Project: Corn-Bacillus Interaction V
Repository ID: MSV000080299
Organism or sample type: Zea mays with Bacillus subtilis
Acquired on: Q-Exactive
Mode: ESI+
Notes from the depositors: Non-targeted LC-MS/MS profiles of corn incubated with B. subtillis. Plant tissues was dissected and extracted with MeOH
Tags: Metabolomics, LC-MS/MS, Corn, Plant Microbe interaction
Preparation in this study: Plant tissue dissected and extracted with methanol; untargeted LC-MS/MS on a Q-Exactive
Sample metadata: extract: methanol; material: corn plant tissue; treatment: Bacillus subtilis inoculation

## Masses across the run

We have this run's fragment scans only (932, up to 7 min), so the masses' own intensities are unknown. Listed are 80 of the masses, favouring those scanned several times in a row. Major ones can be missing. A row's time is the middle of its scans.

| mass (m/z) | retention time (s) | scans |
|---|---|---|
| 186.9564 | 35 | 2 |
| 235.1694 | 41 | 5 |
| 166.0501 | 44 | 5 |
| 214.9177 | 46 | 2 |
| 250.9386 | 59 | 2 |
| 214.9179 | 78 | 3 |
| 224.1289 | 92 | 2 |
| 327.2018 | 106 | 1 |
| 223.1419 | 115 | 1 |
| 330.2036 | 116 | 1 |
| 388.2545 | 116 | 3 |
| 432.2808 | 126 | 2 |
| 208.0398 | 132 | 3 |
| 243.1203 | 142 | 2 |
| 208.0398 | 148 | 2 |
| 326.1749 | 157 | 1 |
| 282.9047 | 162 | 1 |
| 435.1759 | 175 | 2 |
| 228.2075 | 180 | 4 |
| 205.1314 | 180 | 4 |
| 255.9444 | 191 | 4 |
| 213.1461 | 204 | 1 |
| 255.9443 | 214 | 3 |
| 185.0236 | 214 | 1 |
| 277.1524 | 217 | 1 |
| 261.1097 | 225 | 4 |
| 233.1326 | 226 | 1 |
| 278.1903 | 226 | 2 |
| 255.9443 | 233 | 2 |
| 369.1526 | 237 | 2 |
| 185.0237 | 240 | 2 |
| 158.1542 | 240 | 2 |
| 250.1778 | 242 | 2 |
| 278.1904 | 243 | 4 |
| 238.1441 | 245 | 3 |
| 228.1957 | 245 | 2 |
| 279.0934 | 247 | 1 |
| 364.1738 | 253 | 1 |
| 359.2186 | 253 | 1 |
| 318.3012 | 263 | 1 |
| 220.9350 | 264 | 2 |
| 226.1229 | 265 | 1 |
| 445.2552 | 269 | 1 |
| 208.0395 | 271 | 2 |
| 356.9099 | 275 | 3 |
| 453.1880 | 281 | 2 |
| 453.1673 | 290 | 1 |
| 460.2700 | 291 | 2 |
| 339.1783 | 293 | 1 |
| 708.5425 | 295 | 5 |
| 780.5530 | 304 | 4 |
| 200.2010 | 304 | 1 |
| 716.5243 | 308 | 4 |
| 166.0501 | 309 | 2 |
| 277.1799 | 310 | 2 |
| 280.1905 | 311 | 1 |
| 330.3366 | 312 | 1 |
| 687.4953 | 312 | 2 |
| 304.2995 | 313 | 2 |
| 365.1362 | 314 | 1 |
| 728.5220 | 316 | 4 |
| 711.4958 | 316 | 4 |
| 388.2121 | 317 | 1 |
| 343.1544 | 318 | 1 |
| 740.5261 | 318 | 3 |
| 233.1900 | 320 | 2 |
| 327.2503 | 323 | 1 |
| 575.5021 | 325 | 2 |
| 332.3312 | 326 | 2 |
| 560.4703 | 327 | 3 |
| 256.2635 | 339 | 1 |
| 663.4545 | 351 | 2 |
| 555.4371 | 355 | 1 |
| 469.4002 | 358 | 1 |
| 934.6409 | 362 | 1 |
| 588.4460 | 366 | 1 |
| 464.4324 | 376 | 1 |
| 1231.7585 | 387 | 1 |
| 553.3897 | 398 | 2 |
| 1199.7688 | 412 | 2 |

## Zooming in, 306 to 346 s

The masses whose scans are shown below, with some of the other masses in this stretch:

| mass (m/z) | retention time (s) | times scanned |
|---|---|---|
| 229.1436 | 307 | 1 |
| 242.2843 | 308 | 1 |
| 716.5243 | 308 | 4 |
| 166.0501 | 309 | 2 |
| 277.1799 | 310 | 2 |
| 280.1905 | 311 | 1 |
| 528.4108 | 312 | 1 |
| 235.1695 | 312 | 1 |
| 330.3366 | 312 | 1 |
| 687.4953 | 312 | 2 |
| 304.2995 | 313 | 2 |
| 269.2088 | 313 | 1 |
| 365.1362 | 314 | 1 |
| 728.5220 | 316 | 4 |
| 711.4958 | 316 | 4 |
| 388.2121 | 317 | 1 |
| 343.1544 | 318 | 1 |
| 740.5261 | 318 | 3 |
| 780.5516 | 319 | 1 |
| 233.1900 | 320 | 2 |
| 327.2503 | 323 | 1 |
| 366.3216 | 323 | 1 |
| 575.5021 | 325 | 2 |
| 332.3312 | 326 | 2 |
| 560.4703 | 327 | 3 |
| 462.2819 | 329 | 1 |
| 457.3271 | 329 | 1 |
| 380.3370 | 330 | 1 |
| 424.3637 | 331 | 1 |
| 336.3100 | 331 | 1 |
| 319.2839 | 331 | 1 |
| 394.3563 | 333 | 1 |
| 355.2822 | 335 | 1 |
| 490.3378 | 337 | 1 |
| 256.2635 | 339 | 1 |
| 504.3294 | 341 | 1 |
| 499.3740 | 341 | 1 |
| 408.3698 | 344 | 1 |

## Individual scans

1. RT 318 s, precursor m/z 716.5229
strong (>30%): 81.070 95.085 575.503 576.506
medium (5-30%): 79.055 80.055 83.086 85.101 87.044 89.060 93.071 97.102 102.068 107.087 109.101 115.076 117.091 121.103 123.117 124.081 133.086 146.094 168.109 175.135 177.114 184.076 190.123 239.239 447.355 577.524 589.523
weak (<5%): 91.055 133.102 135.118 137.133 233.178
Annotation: The ion is C39H75NO8P+. Estimated probability 0.99. Likely class: Glycerophospholipids.
Annotated peaks: 79.055 C6H7+ | 81.070 C6H9+ | 83.086 C6H11+ | 85.101 C6H13+ | 87.044 C4H7O2+ | 93.071 C7H9+ | 95.085 C7H11+ | 97.102 C7H13+ | 109.101 C8H13+ | 117.091 C6H13O2+ | 123.117 C9H15+ | 133.102 C10H13+ | 137.133 C10H17+ | 184.076 C12H10NO+ | 190.123 C12H16NO+ | 575.503 C37H67O4+ (loss of C2H8NO4P)

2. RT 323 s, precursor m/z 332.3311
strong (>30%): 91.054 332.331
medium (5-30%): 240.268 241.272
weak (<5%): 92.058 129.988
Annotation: Benzyl-dimethyl-tetradecylammonium, CCCCCCCCCCCCCC[N+](C)(C)Cc1ccccc1 or a close isomer (C23H42N, [M]+). Estimated probability 0.94.
Annotated peaks: 91.054 C7H7+ | 240.268 C16H34N+ (loss of C7H8) | 332.331 C23H42N+ (precursor)

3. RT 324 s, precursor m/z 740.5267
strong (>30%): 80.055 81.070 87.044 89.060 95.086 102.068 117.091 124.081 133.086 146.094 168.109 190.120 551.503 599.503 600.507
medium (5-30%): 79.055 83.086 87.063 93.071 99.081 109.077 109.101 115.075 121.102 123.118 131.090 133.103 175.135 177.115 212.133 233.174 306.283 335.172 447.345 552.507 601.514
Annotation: phosphatidylethanolamine; PE 36:4; C41H74NO8P; [M+H]+. Only the total of carbons and double bonds is known.
Annotated peaks: 79.055 C6H7+ | 81.070 C6H9+ | 83.086 C6H11+ | 87.044 C4H7O2+ | 95.086 C7H11+ | 99.081 C6H11O+ | 109.101 C8H13+ | 115.075 C6H11O2+ | 117.091 C6H13O2+ | 121.102 C9H13+ | 175.135 C12H17N+• | 233.174 C12H25O4+ | 447.345 C28H47O4+ | 551.503 C35H67O4+ (loss of C6H8NO4P) | 599.503 C39H67O4+ (loss of C2H8NO4P)

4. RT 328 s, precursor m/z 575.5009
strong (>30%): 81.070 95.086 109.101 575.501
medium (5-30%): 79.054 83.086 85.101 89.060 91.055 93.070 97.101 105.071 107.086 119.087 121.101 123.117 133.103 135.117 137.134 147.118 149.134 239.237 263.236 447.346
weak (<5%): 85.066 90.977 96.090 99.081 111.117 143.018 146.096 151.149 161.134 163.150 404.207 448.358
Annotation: Tentative composition C37H67O4+. The call may need more than this one scan. Estimated probability 0.52.
Annotated peaks: 79.054 C6H7+ | 81.070 C6H9+ | 83.086 C6H11+ | 85.101 C6H13+ | 91.055 C7H7+ | 93.070 C7H9+ | 95.086 C7H11+ | 97.101 C7H13+ | 107.086 C8H11+ | 109.101 C8H13+ | 111.117 C8H15+ | 121.101 C9H13+ | 123.117 C9H15+ | 135.117 C10H15+ | 239.237 C16H31O+ | 263.236 C18H31O+ | 447.346 C28H47O4+ (loss of C9H20) | 575.501 C37H67O4+ (precursor)

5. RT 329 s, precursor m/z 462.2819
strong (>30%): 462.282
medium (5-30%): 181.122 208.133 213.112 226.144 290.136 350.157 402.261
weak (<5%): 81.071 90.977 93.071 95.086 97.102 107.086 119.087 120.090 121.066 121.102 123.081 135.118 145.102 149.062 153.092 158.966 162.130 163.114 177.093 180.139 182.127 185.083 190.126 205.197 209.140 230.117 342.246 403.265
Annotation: C24H41NNaO6+; most likely C24H41NO6 as [M+Na]+. No structure assigned. A better scan would help confirm this. Estimated probability 0.74.
Annotated peaks: 81.071 C6H9+ | 93.071 C7H9+ | 95.086 C7H11+ | 97.102 C7H13+ | 107.086 C8H11+ | 121.102 C9H13+ | 123.081 C8H11O+ | 180.139 C11H18NO+ | 181.122 C11H17O2+ | 185.083 C12H11NO+• | 208.133 C12H18NO2+ | 213.112 C11H17O4+ | 226.144 C12H20NO3+ | 230.117 C14H16NO2+ | 290.136 C14H21NNaO4+ (loss of C10H20O2) | 350.157 C16H25NNaO6+ (loss of C8H16) | 402.261 C22H37NNaO4+ (loss of C2H4O2) | 462.282 C24H41NNaO6+ (precursor)

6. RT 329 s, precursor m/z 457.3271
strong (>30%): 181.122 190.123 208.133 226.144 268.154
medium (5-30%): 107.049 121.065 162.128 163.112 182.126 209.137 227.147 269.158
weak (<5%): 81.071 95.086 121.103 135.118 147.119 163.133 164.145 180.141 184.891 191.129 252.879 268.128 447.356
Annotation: Appears at about the same time as scan 5, and the two masses fit one molecule, C24H41NO6, as [M+Na]+ there and [M+NH4]+ here. The ion is then C24H45N2O6+.
Annotated peaks: 95.086 C7H11+ | 107.049 C7H7O+ | 121.065 C8H9O+ | 162.128 C11H16N+ | 163.112 C11H15O+ | 181.122 C11H17O2+ | 190.123 C12H16NO+ | 208.133 C12H18NO2+ | 226.144 C12H20NO3+ | 268.154 C14H22NO4+ (loss of C10H23NO2)

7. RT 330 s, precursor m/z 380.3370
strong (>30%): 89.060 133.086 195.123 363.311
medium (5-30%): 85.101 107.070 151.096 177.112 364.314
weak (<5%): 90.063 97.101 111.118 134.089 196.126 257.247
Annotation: Likely 3,6,9,12-Tetraoxatetracosan-1-ol, CCCCCCCCCCCCOCCOCCOCCOCCO or a close isomer (C20H42O5, [M+NH4]+). Estimated probability 0.82. Likely class: Organooxygen compounds.
Annotated peaks: 85.101 C6H13+ | 107.070 C4H11O3+ | 151.096 C6H15O4+ | 195.123 C8H19O5+ (loss of C12H27N) | 363.311 C20H43O5+ (loss of NH3)

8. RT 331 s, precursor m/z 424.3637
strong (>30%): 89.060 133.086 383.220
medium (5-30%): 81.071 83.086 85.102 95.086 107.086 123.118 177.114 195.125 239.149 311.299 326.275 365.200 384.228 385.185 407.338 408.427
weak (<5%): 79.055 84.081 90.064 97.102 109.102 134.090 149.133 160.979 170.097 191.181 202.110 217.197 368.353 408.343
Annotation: Likely Laureth-5, CCCCCCCCCCCCOCCOCCOCCOCCOCCO or a close isomer (C22H46O6, [M+NH4]+). Estimated probability 0.75.
Annotated peaks: 81.071 C6H9+ | 83.086 C6H11+ | 85.102 C6H13+ | 95.086 C7H11+ | 97.102 C7H13+ | 107.086 C8H11+ | 109.102 C8H13+ | 123.118 C9H15+ | 239.149 C10H23O6+ (loss of C12H27N) | 407.338 C22H47O6+ (loss of NH3)

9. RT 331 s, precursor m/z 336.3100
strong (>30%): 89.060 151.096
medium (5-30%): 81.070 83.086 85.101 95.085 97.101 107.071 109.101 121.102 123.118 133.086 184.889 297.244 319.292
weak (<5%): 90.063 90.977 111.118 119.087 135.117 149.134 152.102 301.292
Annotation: [M+NH4]+ of C18H38O4; a weak lead is Triethylene Glycol Monododecyl Ether, CCCCCCCCCCCCOCCOCCOCCO or something close to it. Estimated probability 0.69.
Annotated peaks: 81.070 C6H9+ | 83.086 C6H11+ | 85.101 C6H13+ | 95.085 C7H11+ | 97.101 C7H13+ | 109.101 C8H13+ | 151.096 C6H15O4+ (loss of C12H27N)

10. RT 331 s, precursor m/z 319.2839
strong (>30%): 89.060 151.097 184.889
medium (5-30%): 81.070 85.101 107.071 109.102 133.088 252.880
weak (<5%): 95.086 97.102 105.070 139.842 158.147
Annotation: Appears at about the same time as scan 9, and the two masses fit one molecule, C18H38O4, as [M+NH4]+ there and [M+H]+ here. [M+H]+ of C18H38O4; a weak lead is Triethylene Glycol Monododecyl Ether, CCCCCCCCCCCCOCCOCCOCCO or something close to it. Estimated probability 0.70.
Annotated peaks: 81.070 C6H9+ | 85.101 C6H13+ | 97.102 C7H13+ | 107.071 C4H11O3+ | 109.102 C8H13+ | 151.097 C6H15O4+ (loss of C12H24)

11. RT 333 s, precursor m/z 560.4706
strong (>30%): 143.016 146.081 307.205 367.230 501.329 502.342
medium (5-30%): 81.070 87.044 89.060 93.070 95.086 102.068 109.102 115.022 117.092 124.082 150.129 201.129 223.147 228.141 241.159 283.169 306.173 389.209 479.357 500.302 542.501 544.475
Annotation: Tentative composition C32H66NO4S+. A better scan would help confirm this.

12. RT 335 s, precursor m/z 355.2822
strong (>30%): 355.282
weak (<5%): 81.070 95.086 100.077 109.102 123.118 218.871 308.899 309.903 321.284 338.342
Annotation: The ion is C21H39O4+. A better scan would help confirm this.

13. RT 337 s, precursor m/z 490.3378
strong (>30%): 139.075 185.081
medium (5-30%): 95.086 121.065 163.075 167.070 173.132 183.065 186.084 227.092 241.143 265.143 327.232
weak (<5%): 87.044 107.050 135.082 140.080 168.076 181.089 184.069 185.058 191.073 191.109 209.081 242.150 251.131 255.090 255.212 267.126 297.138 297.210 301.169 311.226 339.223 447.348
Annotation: C25H48NO8+; most likely C25H44O8 as [M+NH4]+. No structure assigned. Estimated probability 0.90.
Annotated peaks: 95.086 C7H11+ | 121.065 C8H9O+ | 139.075 C8H11O2+ | 163.075 C10H11O2+ | 167.070 C9H11O3+ | 173.132 C13H17+ | 183.065 C9H11O4+ | 185.081 C9H13O4+ | 209.081 C11H13O4+ | 227.092 C11H15O5+ | 241.143 C13H21O4+ | 255.212 C19H27+ | 265.143 C15H21O4+ | 327.232 C22H31O2+

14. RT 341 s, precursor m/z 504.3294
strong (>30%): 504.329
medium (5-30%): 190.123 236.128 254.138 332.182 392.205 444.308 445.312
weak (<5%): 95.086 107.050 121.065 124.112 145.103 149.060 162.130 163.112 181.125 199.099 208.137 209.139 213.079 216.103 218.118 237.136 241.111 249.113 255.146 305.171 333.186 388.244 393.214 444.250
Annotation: Tentative composition C27H47NNaO6+. Estimated probability 0.61.
Annotated peaks: 121.065 C8H9O+ | 124.112 C8H14N+ | 163.112 C11H15O+ | 190.123 C12H16NO+ | 216.103 C13H14NO2+ | 218.118 C13H16NO2+ | 236.128 C13H18NO3+ | 249.113 C14H17O4+ | 254.138 C13H20NO4+ | 255.146 C13H21NO4+• | 305.171 C16H26NaO4+ (loss of C11H21NO2) | 332.182 C17H27NNaO4+ (loss of C10H20O2) | 388.244 C21H35NNaO4+ (loss of C6H12O2) | 392.205 C19H31NNaO6+ (loss of C8H16) | 444.308 C25H43NNaO4+ (loss of C2H4O2) | 504.329 C27H47NNaO6+ (precursor)

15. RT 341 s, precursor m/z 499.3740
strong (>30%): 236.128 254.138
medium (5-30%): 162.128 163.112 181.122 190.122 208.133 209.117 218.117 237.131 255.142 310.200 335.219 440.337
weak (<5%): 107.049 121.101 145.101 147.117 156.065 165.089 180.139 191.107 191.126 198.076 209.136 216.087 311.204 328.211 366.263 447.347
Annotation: Tentative composition C27H51N2O6+. Estimated probability 0.61.
Annotated peaks: 162.128 C11H16N+ | 163.112 C11H15O+ | 181.122 C11H17O2+ | 190.122 C12H16NO+ | 198.076 C9H12NO4+ | 208.133 C12H18NO2+ | 209.117 C12H17O3+ | 218.117 C13H16NO2+ | 236.128 C13H18NO3+ | 254.138 C13H20NO4+ | 310.200 C17H28NO4+ (loss of C10H23NO2) | 335.219 C15H31N2O6+ (loss of C12H20) | 440.337 C25H46NO5+ (loss of C2H5NO)

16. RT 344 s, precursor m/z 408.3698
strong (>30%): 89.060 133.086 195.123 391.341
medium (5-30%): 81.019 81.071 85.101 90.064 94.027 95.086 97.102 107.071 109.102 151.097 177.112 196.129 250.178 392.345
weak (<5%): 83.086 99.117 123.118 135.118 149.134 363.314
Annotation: [M+NH4]+ of C22H46O5; a weak lead is 2-[2-[2-(2-tetradecoxyethoxy)ethoxy]ethoxy]ethanol, CCCCCCCCCCCCCCOCCOCCOCCOCCO or something close to it. Estimated probability 0.68.
Annotated peaks: 81.071 C6H9+ | 83.086 C6H11+ | 85.101 C6H13+ | 95.086 C7H11+ | 151.097 C6H15O4+ | 195.123 C8H19O5+ | 391.341 C22H47O5+ (loss of NH3)

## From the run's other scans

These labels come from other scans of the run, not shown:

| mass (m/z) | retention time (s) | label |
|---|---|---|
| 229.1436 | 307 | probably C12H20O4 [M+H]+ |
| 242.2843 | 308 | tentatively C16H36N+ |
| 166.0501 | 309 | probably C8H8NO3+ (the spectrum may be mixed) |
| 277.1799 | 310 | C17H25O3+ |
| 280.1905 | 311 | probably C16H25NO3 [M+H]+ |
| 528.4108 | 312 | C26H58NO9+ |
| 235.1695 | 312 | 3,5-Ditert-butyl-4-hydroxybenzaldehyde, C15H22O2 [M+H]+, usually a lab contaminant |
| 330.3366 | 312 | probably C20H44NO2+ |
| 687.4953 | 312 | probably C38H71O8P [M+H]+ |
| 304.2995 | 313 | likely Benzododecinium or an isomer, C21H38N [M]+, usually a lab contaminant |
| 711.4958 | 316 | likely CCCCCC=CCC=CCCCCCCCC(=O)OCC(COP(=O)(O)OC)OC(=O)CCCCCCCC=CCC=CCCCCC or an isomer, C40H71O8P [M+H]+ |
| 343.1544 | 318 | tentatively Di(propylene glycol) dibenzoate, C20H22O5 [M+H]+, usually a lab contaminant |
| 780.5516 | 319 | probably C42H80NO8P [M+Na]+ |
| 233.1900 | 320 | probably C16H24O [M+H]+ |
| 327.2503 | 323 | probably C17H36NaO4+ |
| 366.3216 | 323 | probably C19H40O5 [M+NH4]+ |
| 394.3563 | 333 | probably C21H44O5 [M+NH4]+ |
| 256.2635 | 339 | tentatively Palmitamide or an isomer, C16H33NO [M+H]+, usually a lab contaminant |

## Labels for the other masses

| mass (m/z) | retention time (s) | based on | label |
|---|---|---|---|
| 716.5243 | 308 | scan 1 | C39H75NO8P+ |
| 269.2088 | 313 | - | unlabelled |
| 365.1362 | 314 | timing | probably [M+Na]+ of the molecule that gives 343.1544 (tentatively Di(propylene glycol) dibenzoate), usually a lab contaminant |
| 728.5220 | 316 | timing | probably [M+NH4]+ of the molecule that gives 711.4958 (C40H71O8P) |
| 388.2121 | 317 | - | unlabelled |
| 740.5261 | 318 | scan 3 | PE 36:4, C41H74NO8P [M+H]+ |
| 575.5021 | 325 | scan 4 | tentatively C37H67O4+ |
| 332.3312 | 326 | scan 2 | Benzyl-dimethyl-tetradecylammonium or an isomer, C23H42N [M]+, usually a lab contaminant |
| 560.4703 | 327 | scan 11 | tentatively C32H66NO4S+ |
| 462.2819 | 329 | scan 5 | probably C24H41NO6 [M+Na]+ |
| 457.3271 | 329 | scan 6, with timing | probably [M+NH4]+ of the molecule that gives 462.2819 (C24H41NO6) |
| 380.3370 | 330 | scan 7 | likely 3,6,9,12-Tetraoxatetracosan-1-ol or an isomer, C20H42O5 [M+NH4]+, usually a lab contaminant |
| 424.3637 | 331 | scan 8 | likely Laureth-5 or an isomer, C22H46O6 [M+NH4]+, usually a lab contaminant |
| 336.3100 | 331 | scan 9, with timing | probably [M+NH4]+ of the molecule that gives 319.2839 (tentatively Triethylene Glycol Monododecyl Ether or an isomer), usually a lab contaminant |
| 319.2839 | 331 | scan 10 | tentatively Triethylene Glycol Monododecyl Ether or an isomer, C18H38O4 [M+H]+, usually a lab contaminant |
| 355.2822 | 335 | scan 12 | probably C21H39O4+ |
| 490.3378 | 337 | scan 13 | probably C25H44O8 [M+NH4]+ |
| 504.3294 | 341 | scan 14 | tentatively C27H47NNaO6+ |
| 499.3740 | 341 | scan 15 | tentatively C27H51N2O6+ |
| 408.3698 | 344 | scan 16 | tentatively 2-[2-[2-(2-tetradecoxyethoxy)ethoxy]ethoxy]ethanol or an isomer, C22H46O5 [M+NH4]+, usually a lab contaminant |

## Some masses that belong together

- At 316 s, 2 masses probably come from one molecule, likely CCCCCC=CCC=CCCCCCCCC(=O)OCC(COP(=O)(O)OC)OC(=O)CCCCCCCC=CCC=CCCCCC or an isomer (C40H71O8P): 711.4958 [M+H]+ and 728.5220 [M+NH4]+.
- At 318 s, 2 masses probably come from one molecule, tentatively Di(propylene glycol) dibenzoate (C20H22O5), usually a lab contaminant: 343.1544 [M+H]+ and 365.1362 [M+Na]+.
- At 329 s, 2 masses probably come from one molecule, C24H41NO6: 462.2819 [M+Na]+ and 457.3271 [M+NH4]+.
- At 331 s, 2 masses probably come from one molecule, tentatively Triethylene Glycol Monododecyl Ether or an isomer (C18H38O4), usually a lab contaminant: 319.2839 [M+H]+ and 336.3100 [M+NH4]+.